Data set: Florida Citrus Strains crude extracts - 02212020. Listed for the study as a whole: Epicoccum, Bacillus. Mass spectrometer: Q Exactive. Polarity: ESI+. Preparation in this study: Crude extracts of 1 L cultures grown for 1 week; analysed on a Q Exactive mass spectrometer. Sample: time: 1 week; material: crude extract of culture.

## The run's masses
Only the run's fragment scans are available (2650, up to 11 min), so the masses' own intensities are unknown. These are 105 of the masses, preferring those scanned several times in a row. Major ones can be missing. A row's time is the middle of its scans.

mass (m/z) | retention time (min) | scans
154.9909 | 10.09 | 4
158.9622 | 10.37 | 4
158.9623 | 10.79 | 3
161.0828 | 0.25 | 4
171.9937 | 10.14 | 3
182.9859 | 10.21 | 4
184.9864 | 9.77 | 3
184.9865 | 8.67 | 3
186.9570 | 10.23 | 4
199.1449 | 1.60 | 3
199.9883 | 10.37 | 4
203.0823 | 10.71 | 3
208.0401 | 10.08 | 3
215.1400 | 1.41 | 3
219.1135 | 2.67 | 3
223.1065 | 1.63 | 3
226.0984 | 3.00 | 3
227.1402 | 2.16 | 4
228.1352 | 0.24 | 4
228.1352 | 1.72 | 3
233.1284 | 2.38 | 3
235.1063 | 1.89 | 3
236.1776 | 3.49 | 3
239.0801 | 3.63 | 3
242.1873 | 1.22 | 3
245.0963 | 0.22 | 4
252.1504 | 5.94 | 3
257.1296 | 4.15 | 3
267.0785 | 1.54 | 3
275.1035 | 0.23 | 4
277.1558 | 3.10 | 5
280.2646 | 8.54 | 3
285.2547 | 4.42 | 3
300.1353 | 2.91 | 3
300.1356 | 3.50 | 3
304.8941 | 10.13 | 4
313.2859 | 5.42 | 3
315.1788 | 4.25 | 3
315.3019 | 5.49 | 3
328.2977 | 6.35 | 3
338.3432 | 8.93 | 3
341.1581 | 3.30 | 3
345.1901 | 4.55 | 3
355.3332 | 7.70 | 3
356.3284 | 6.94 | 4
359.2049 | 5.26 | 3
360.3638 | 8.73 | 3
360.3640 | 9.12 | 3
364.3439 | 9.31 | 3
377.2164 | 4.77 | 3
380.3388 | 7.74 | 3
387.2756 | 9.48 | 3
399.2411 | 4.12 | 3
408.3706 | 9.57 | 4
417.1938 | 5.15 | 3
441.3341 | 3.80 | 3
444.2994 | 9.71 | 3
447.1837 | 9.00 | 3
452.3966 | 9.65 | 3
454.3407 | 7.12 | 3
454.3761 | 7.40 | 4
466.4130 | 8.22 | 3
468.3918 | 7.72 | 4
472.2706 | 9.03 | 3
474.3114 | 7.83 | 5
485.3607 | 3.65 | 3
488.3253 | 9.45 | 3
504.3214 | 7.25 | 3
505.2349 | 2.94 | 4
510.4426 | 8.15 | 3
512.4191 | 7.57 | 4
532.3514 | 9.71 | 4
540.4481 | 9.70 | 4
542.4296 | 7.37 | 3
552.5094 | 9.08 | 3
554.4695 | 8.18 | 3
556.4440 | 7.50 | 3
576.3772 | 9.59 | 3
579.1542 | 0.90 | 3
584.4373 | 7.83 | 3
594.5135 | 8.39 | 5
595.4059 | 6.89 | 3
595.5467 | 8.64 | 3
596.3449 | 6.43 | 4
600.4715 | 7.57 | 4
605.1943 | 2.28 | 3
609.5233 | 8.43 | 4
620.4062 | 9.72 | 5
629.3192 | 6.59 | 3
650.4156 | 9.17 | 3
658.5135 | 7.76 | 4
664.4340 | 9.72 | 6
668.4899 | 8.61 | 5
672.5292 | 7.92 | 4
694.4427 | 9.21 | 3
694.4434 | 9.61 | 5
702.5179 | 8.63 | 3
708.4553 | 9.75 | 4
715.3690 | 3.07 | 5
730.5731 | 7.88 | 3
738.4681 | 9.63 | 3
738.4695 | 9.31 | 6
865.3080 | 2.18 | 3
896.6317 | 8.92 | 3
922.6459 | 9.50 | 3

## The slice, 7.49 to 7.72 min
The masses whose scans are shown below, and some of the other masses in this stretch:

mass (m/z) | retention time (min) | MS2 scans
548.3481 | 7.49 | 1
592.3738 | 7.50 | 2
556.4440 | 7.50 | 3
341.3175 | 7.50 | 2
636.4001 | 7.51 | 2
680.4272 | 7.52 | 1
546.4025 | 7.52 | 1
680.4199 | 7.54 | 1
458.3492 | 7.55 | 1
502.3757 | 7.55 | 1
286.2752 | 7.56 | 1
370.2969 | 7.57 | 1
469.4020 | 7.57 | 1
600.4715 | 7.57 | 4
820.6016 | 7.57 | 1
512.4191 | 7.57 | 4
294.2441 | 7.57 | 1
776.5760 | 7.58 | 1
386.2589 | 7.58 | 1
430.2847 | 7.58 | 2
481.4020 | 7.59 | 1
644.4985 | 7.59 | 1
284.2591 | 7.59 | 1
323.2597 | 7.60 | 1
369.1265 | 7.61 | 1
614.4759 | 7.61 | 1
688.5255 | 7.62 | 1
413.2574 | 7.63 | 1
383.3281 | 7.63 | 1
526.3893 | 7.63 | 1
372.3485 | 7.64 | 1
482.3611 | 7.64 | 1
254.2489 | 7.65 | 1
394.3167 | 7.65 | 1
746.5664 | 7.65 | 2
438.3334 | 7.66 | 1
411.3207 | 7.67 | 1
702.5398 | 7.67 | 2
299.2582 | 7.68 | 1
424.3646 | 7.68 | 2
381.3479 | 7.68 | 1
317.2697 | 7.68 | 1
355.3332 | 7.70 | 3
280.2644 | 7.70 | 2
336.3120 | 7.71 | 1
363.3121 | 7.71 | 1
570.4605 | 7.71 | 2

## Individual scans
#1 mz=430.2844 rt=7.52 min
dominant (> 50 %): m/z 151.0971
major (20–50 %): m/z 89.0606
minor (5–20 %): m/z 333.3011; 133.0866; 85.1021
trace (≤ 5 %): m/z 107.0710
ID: [M+NH4]+ of C19H40O7S; a weak lead is 2-[2-(2-tridecoxyethoxy)ethoxy]ethyl hydrogen sulfate, CCCCCCCCCCCCCOCCOCCOCCOS(=O)(=O)O or something close to it. (p = 0.53). Class: Organic sulfuric acids and derivatives.
Assigned peaks: m/z 85.1021 C6H13+; m/z 89.0606 C4H9O2+; m/z 133.0866 C6H13O3+; m/z 151.0971 C6H15O4+; m/z 333.3011 C19H41O4+ (loss of H3NO3S)
Candidates for C19H40O7S [M+NH4]+, with the chance of each: 2-[2-(2-tridecoxyethoxy)ethoxy]ethyl hydrogen sulfate, CCCCCCCCCCCCCOCCOCCOCCOS(=O)(=O)O (42%); not listed (58%)

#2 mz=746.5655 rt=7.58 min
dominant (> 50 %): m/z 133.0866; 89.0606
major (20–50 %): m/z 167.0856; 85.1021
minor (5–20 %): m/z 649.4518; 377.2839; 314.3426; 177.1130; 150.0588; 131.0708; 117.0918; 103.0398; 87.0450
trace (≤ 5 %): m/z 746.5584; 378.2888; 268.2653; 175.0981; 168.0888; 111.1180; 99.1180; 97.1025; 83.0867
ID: C37H80NO13+; most likely C37H76O13 as [M+NH4]+. No structure assigned. (p = 0.74).
Assigned peaks: m/z 83.0867 C6H11+; m/z 85.1021 C6H13+; m/z 87.0450 C4H7O2+; m/z 89.0606 C4H9O2+; m/z 97.1025 C7H13+; m/z 99.1180 C7H15+; m/z 103.0398 C4H7O3+; m/z 111.1180 C8H15+; m/z 117.0918 C6H13O2+; m/z 131.0708 C6H11O3+; m/z 133.0866 C6H13O3+; m/z 167.0856 C13H11+; m/z 175.0981 C8H15O4+; m/z 177.1130 C8H17O4+; m/z 314.3426 C20H44NO+; m/z 746.5584 precursor
Candidates for C37H76O13 [M+NH4]+, with the chance of each: CCCCCCCCCCCCCOCCOCCOCCOCCOCCOCCOCCOCCOCCOCCOCCOCCO (37%); CC(C)CCCCCCCCCCOCCOCCOCCOCCOCCOCCOCCOCCOCCOCCOCCOCCO (4%); not listed (59%)

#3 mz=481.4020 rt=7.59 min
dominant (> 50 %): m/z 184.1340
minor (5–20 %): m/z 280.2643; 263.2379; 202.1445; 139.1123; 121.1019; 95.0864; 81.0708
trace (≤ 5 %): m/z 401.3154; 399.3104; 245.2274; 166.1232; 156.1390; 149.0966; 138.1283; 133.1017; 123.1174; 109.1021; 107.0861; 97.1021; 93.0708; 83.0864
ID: The ion is C28H53N2O4+. (p = 0.97).
Assigned peaks: m/z 81.0708 C6H9+; m/z 95.0864 C7H11+; m/z 109.1021 C8H13+; m/z 121.1019 C9H13+; m/z 138.1283 C9H16N+; m/z 139.1123 C9H15O+; m/z 156.1390 C9H18NO+; m/z 184.1340 C10H18NO2+; m/z 202.1445 C10H20NO3+; m/z 263.2379 C18H31O+; m/z 280.2643 C18H34NO+

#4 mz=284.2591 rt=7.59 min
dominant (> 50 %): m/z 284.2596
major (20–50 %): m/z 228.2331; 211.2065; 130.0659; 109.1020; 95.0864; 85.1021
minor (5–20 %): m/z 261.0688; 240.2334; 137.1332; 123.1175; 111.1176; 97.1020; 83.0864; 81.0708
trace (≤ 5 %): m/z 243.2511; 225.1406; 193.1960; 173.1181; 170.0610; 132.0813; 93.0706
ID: The ion is C17H34NO2+. (p = 0.98).
Assigned peaks: m/z 81.0708 C6H9+; m/z 83.0864 C6H11+; m/z 85.1021 C6H13+ (loss of C11H21NO2); m/z 93.0706 C7H9+; m/z 95.0864 C7H11+ (loss of C10H23NO2); m/z 97.1020 C7H13+ (loss of C10H21NO2); m/z 109.1020 C8H13+ (loss of C9H21NO2); m/z 111.1176 C8H15+ (loss of C9H19NO2); m/z 123.1175 C9H15+ (loss of C8H19NO2); m/z 137.1332 C10H17+ (loss of C7H17NO2); m/z 193.1960 C14H25+ (loss of C3H9NO2); m/z 211.2065 C14H27O+ (loss of C3H7NO); m/z 228.2331 C14H30NO+ (loss of C3H4O); m/z 240.2334 C15H30NO+ (loss of C2H4O); m/z 284.2596 precursor
Candidates for C17H33NO2 [M+H]+, with the chance of each: N-(2-oxopropyl)tetradecanamide, CCCCCCCCCCCCCC(=O)NCC(C)=O (8%); CCCCCCCCCCCCCC(=O)NCCC=O (in silico) (8%); not listed (84%)

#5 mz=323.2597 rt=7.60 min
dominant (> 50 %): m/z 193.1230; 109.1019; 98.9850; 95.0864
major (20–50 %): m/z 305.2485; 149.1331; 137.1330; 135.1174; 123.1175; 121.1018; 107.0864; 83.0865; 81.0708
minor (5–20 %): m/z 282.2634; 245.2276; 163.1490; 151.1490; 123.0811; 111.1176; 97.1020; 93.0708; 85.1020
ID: The ion is C20H35O3+. (p = 1.00).
Assigned peaks: m/z 81.0708 C6H9+; m/z 83.0865 C6H11+; m/z 85.1020 C6H13+; m/z 93.0708 C7H9+; m/z 95.0864 C7H11+; m/z 97.1020 C7H13+; m/z 107.0864 C8H11+; m/z 109.1019 C8H13+; m/z 111.1176 C8H15+; m/z 121.1018 C9H13+; m/z 123.0811 C8H11O+; m/z 123.1175 C9H15+; m/z 135.1174 C10H15+ (loss of C10H20O3); m/z 137.1330 C10H17+ (loss of C10H18O3); m/z 149.1331 C11H17+ (loss of C9H18O3); m/z 151.1490 C11H19+ (loss of C9H16O3); m/z 163.1490 C12H19+ (loss of C8H16O3); m/z 193.1230 C12H17O2+ (loss of C8H18O); m/z 245.2276 C18H29+ (loss of C2H6O3); m/z 305.2485 C20H33O2+ (loss of H2O)

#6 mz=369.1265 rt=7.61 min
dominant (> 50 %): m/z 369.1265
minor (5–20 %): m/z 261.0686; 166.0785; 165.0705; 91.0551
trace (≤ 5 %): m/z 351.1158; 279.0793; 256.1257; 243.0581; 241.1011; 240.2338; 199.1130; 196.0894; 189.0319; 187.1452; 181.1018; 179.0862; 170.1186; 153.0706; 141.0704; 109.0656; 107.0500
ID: The ion is C21H22O4P+. (p = 1.00). Class: Organic phosphoric acids and derivatives.
Assigned peaks: m/z 91.0551 C7H7+; m/z 107.0500 C7H7O+; m/z 109.0656 C7H9O+; m/z 141.0704 C11H9+; m/z 153.0706 C12H9+; m/z 165.0705 C13H9+; m/z 166.0785 C13H10+•; m/z 179.0862 C14H11+ (loss of C7H11O4P); m/z 181.1018 C14H13+ (loss of C7H9O4P); m/z 189.0319 C7H10O4P+ (loss of C14H12); m/z 199.1130 C14H15O+ (loss of C7H7O3P); m/z 256.1257 C20H16+•; m/z 261.0686 C14H14O3P+ (loss of C7H8O); m/z 279.0793 C14H16O4P+ (loss of C7H6); m/z 351.1158 C21H20O3P+ (loss of H2O); m/z 369.1265 precursor

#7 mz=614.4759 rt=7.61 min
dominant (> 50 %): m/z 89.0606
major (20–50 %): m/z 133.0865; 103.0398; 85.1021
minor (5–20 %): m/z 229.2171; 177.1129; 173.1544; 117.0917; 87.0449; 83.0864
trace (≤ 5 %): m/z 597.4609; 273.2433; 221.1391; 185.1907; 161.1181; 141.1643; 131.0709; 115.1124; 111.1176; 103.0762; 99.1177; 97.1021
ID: Low-mass fragments fit 173.1544 C10H21O2+, 133.0865 C6H13O3+, 117.0917 C6H13O2+, 103.0398 C4H7O3+, 89.0606 C4H9O2+, 87.0449 C4H7O2+, 85.1021 C6H13+, 83.0864 C6H11+. Ranked ion formulas (unconfirmed): C33H64N3O7+, score 0.48.

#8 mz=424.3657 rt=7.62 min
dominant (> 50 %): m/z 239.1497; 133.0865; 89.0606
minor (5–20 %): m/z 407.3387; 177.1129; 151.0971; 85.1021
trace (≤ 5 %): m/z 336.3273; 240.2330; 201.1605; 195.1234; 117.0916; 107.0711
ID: Laureth-5, CCCCCCCCCCCCOCCOCCOCCOCCOCCO or a close isomer (C22H46O6, [M+NH4]+). (p = 0.93). Class: Organooxygen compounds.
Assigned peaks: m/z 85.1021 C6H13+; m/z 151.0971 C6H15O4+; m/z 195.1234 C8H19O5+; m/z 239.1497 C10H23O6+ (loss of C12H27N); m/z 407.3387 C22H47O6+ (loss of NH3)
Candidates for C22H46O6 [M+NH4]+, with the chance of each: Laureth-5, CCCCCCCCCCCCOCCOCCOCCOCCOCCO (40%); not listed (60%)

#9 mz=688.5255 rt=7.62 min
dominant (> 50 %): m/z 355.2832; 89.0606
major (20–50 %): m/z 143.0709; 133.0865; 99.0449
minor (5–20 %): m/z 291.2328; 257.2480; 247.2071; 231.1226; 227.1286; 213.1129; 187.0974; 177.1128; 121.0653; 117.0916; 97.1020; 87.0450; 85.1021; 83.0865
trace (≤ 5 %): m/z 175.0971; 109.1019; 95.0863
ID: Low-mass fragments fit 143.0709 C7H11O3+, 133.0865 C6H13O3+, 121.0653 C8H9O+, 117.0916 C6H13O2+, 99.0449 C5H7O2+, 97.1020 C7H13+, 89.0606 C4H9O2+, 87.0450 C4H7O2+, 85.1021 C6H13+, 83.0865 C6H11+.

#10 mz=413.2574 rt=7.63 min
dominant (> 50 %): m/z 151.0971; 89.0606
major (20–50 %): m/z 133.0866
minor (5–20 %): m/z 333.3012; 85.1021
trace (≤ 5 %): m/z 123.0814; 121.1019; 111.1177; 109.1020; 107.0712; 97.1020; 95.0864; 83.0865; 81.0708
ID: Appears at about the same time as scan 1, and together they fit one molecule, C19H40O7S, as [M+NH4]+ there and [M+H]+ here. That would make the ion C19H41O7S+.
Assigned peaks: m/z 85.1021 C6H13+; m/z 89.0606 C4H9O2+; m/z 107.0712 C4H11O3+; m/z 133.0866 C6H13O3+; m/z 151.0971 C6H15O4+; m/z 333.3012 C19H41O4+ (loss of SO3)

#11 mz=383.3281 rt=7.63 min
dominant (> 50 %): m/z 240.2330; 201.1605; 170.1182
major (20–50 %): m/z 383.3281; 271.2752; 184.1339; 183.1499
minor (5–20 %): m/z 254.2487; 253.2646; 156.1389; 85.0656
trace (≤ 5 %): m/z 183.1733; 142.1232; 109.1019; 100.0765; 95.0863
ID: Tentative composition C22H43N2O3+. (p = 0.83).
Assigned peaks: m/z 85.0656 C5H9O+; m/z 100.0765 C5H10NO+; m/z 156.1389 C9H18NO+; m/z 170.1182 C9H16NO2+; m/z 183.1499 C10H19N2O+; m/z 184.1339 C10H18NO2+ (loss of C12H25NO); m/z 201.1605 C10H21N2O2+ (loss of C12H22O); m/z 240.2330 C15H30NO+ (loss of C7H13NO2); m/z 253.2646 C16H33N2+ (loss of C6H10O3); m/z 254.2487 C16H32NO+ (loss of C6H11NO2); m/z 271.2752 C16H35N2O+ (loss of C6H8O2); m/z 383.3281 precursor

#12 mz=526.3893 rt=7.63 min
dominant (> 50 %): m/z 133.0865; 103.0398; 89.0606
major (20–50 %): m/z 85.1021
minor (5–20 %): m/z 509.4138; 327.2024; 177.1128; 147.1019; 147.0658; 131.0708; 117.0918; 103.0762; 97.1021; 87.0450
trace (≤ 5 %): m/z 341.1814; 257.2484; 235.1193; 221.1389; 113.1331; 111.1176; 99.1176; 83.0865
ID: Level 4: C33H48O4 | [M+NH4]+.
Assigned peaks: m/z 85.1021 C6H13+; m/z 87.0450 C4H7O2+; m/z 97.1021 C7H13+; m/z 99.1176 C7H15+; m/z 103.0398 C4H7O3+; m/z 103.0762 C5H11O2+; m/z 111.1176 C8H15+; m/z 117.0918 C6H13O2+; m/z 131.0708 C6H11O3+; m/z 147.0658 C6H11O4+; m/z 147.1019 C7H15O3+; m/z 257.2484 C16H33O2+

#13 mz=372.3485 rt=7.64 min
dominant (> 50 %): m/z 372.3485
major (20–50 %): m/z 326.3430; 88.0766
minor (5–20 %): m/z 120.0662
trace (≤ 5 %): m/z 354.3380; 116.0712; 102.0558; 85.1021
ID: C22H46NO3+; most likely C22H45NO3 as [M+H]+. No structure assigned. (p = 0.99). Class: Carboxylic acids and derivatives.
Assigned peaks: m/z 85.1021 C6H13+; m/z 88.0766 C4H10NO+; m/z 102.0558 C4H8NO2+; m/z 120.0662 C4H10NO3+; m/z 326.3430 C21H44NO+ (loss of CH2O2); m/z 354.3380 C22H44NO2+ (loss of H2O); m/z 372.3485 precursor

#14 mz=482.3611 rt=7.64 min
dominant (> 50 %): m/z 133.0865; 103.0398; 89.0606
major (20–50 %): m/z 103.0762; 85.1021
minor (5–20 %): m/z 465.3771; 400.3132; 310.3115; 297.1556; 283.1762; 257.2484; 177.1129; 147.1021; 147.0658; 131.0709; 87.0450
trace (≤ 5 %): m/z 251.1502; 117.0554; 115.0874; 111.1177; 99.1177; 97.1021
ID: Low-mass fragments fit 147.1021 C7H15O3+, 133.0865 C6H13O3+, 131.0709 C6H11O3+, 103.0762 C5H11O2+, 103.0398 C4H7O3+, 89.0606 C4H9O2+, 87.0450 C4H7O2+, 85.1021 C6H13+. Ranked ion formulas (unconfirmed): C24H53NO6P+, score 0.12.

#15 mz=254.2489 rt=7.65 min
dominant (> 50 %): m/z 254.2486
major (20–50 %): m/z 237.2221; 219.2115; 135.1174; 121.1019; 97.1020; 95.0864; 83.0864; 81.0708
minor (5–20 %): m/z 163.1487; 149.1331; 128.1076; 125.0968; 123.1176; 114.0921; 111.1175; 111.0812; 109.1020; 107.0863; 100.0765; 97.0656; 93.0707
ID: The ion is C16H32NO+. (p = 1.00). Class: Fatty Acyls. May be an in-source fragment.
Assigned peaks: m/z 81.0708 C6H9+ (loss of C10H23NO); m/z 83.0864 C6H11+ (loss of C10H21NO); m/z 93.0707 C7H9+; m/z 95.0864 C7H11+ (loss of C9H21NO); m/z 97.0656 C6H9O+ (loss of C10H23N); m/z 97.1020 C7H13+ (loss of C9H19NO); m/z 100.0765 C5H10NO+ (loss of C11H22); m/z 107.0863 C8H11+; m/z 109.1020 C8H13+ (loss of C8H19NO); m/z 111.0812 C7H11O+ (loss of C9H21N); m/z 111.1175 C8H15+ (loss of C8H17NO); m/z 114.0921 C6H12NO+ (loss of C10H20); m/z 121.1019 C9H13+; m/z 123.1176 C9H15+ (loss of C7H17NO); m/z 125.0968 C8H13O+ (loss of C8H19N); m/z 128.1076 C7H14NO+ (loss of C9H18); m/z 135.1174 C10H15+; m/z 219.2115 C16H27+ (loss of H2O + NH3); m/z 237.2221 C16H29O+ (loss of NH3); m/z 254.2486 precursor

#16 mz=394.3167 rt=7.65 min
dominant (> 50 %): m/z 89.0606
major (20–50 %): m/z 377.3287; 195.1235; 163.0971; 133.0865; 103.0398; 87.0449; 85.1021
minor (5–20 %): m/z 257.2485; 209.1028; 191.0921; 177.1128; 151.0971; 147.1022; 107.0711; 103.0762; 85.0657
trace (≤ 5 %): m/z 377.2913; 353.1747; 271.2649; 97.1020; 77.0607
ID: C20H44NO6+; most likely C20H40O6 as [M+NH4]+. No structure assigned. (p = 0.94).
Assigned peaks: m/z 85.0657 C5H9O+; m/z 85.1021 C6H13+; m/z 87.0449 C4H7O2+; m/z 89.0606 C4H9O2+; m/z 103.0398 C4H7O3+; m/z 103.0762 C5H11O2+; m/z 107.0711 C4H11O3+; m/z 133.0865 C6H13O3+; m/z 147.1022 C7H15O3+; m/z 151.0971 C6H15O4+; m/z 163.0971 C7H15O4+; m/z 177.1128 C8H17O4+; m/z 191.0921 C8H15O5+; m/z 195.1235 C8H19O5+ (loss of C12H25NO); m/z 209.1028 C8H17O6+ (loss of C12H27N); m/z 257.2485 C16H33O2+ (loss of C4H11NO4)

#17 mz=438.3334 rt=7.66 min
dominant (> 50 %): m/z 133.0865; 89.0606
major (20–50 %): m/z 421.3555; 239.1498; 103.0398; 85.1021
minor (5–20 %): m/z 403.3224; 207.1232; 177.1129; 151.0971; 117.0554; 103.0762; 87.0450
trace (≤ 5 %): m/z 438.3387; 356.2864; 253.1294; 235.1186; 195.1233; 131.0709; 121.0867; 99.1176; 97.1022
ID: Low-mass fragments fit 133.0865 C6H13O3+, 117.0554 C5H9O3+, 103.0762 C5H11O2+, 103.0398 C4H7O3+, 89.0606 C4H9O2+, 87.0450 C4H7O2+, 85.1021 C6H13+.

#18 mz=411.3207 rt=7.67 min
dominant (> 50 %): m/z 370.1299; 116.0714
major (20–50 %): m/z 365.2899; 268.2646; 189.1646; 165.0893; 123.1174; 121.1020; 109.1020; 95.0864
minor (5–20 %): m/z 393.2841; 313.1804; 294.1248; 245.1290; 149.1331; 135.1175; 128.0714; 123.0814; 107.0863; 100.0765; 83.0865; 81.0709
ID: Low-mass fragments fit 149.1331 C11H17+, 135.1175 C10H15+, 128.0714 C6H10NO2+, 123.1174 C9H15+, 123.0814 C8H11O+, 121.1020 C9H13+, 116.0714 C5H10NO2+, 109.1020 C8H13+, 107.0863 C8H11+, 100.0765 C5H10NO+, 95.0864 C7H11+, 83.0865 C6H11+, 81.0709 C6H9+.

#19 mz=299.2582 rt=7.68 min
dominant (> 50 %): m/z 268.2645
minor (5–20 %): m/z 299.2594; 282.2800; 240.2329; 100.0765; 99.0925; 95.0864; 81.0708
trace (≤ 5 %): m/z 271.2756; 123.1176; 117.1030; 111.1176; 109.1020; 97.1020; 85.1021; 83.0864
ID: Tentative composition C18H35O3+. This ion alone may not settle the call. Much of the strong signal is not assigned to this ion.

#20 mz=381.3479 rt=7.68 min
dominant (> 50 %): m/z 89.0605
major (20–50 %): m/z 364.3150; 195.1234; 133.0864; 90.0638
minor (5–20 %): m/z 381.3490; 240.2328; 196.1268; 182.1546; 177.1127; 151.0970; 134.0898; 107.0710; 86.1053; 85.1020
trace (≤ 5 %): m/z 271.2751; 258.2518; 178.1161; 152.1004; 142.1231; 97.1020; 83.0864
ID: Low-mass fragments fit 133.0864 C6H13O3+, 107.0710 C4H11O3+, 89.0605 C4H9O2+, 85.1020 C6H13+.

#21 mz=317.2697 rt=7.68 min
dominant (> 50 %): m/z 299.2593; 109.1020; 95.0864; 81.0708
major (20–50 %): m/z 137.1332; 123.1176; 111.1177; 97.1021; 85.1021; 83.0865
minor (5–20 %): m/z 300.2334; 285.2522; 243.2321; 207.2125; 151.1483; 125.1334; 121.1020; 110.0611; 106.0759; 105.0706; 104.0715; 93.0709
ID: [M+H]+ of MG 15:0, C18H36O4. (p = 0.96).
Assigned peaks: m/z 81.0708 C6H9+; m/z 83.0865 C6H11+; m/z 85.1021 C6H13+; m/z 93.0709 C7H9+; m/z 95.0864 C7H11+; m/z 97.1021 C7H13+; m/z 105.0706 C8H9+; m/z 109.1020 C8H13+; m/z 111.1177 C8H15+; m/z 121.1020 C9H13+; m/z 123.1176 C9H15+; m/z 125.1334 C9H17+ (loss of C9H20O4); m/z 137.1332 C10H17+; m/z 151.1483 C11H19+; m/z 207.2125 C15H27+; m/z 299.2593 C18H35O3+ (loss of H2O)

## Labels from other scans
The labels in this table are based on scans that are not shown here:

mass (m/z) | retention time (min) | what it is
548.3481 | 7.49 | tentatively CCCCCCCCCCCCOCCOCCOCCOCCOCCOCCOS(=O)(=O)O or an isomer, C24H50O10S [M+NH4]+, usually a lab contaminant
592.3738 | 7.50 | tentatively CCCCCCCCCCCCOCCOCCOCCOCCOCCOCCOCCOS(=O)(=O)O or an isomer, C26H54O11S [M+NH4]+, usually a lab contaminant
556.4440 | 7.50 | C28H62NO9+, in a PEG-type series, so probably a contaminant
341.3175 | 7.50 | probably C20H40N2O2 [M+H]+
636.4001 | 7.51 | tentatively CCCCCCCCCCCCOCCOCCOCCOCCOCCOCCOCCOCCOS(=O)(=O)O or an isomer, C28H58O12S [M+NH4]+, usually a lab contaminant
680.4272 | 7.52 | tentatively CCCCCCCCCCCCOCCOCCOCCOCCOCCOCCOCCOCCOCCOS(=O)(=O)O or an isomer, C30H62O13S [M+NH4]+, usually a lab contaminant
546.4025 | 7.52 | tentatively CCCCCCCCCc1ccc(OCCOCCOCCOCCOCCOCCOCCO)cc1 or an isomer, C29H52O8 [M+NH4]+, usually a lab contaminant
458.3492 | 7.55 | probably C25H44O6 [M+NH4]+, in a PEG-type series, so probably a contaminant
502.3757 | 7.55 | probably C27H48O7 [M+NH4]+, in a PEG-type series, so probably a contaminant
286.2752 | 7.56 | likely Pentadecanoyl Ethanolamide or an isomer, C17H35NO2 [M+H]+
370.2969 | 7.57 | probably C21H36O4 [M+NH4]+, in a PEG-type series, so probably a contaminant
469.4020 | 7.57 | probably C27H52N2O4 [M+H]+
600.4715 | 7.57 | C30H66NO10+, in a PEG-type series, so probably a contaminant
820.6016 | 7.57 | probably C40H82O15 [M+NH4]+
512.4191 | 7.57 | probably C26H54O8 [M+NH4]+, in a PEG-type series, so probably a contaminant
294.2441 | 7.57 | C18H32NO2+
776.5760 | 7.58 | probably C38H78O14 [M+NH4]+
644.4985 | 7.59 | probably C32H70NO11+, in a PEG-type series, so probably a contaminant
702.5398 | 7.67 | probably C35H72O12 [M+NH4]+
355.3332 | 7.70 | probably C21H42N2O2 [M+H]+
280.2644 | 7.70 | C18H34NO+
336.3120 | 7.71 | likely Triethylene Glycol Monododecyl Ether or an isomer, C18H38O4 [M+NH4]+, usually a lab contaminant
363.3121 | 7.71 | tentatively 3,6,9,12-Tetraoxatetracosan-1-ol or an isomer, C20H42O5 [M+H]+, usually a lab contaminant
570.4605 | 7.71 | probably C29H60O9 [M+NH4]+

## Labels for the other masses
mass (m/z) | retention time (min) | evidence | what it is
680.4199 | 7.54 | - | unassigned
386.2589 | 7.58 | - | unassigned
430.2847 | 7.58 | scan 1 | tentatively 2-[2-(2-tridecoxyethoxy)ethoxy]ethyl hydrogen sulfate or an isomer, C19H40O7S [M+NH4]+, usually a lab contaminant
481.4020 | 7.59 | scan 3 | C28H53N2O4+
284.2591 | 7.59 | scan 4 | C17H34NO2+
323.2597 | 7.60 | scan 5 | C20H35O3+
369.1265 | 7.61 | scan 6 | C21H22O4P+
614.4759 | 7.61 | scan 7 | unassigned
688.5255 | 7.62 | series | probably a PEG-type polymer or detergent, in a series 44.026 Da apart in neutral mass
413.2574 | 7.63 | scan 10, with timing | probably [M+H]+ of the molecule that gives 430.2847 (C19H40O7S), usually a lab contaminant
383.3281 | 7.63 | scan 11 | tentatively C22H43N2O3+
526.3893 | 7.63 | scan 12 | probably C33H48O4 [M+NH4]+
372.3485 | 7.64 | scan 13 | probably C22H45NO3 [M+H]+
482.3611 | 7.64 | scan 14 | unassigned
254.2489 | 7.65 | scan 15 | C16H32NO+
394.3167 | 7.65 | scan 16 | probably C20H40O6 [M+NH4]+
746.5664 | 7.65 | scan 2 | probably C37H76O13 [M+NH4]+
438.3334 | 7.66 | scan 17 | unassigned
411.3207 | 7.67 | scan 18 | unassigned
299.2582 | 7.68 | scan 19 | tentatively C18H35O3+ (the spectrum may be mixed)
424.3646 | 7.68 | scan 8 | Laureth-5 or an isomer, C22H46O6 [M+NH4]+, usually a lab contaminant
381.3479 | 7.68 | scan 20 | unassigned
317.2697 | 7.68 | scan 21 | MG 15:0, C18H36O4 [M+H]+

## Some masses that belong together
- At 7.58 min, 2 masses probably come from one molecule, tentatively 2-[2-(2-tridecoxyethoxy)ethoxy]ethyl hydrogen sulfate or an isomer (C19H40O7S), usually a lab contaminant: 430.2847 [M+NH4]+ and 413.2574 [M+H]+.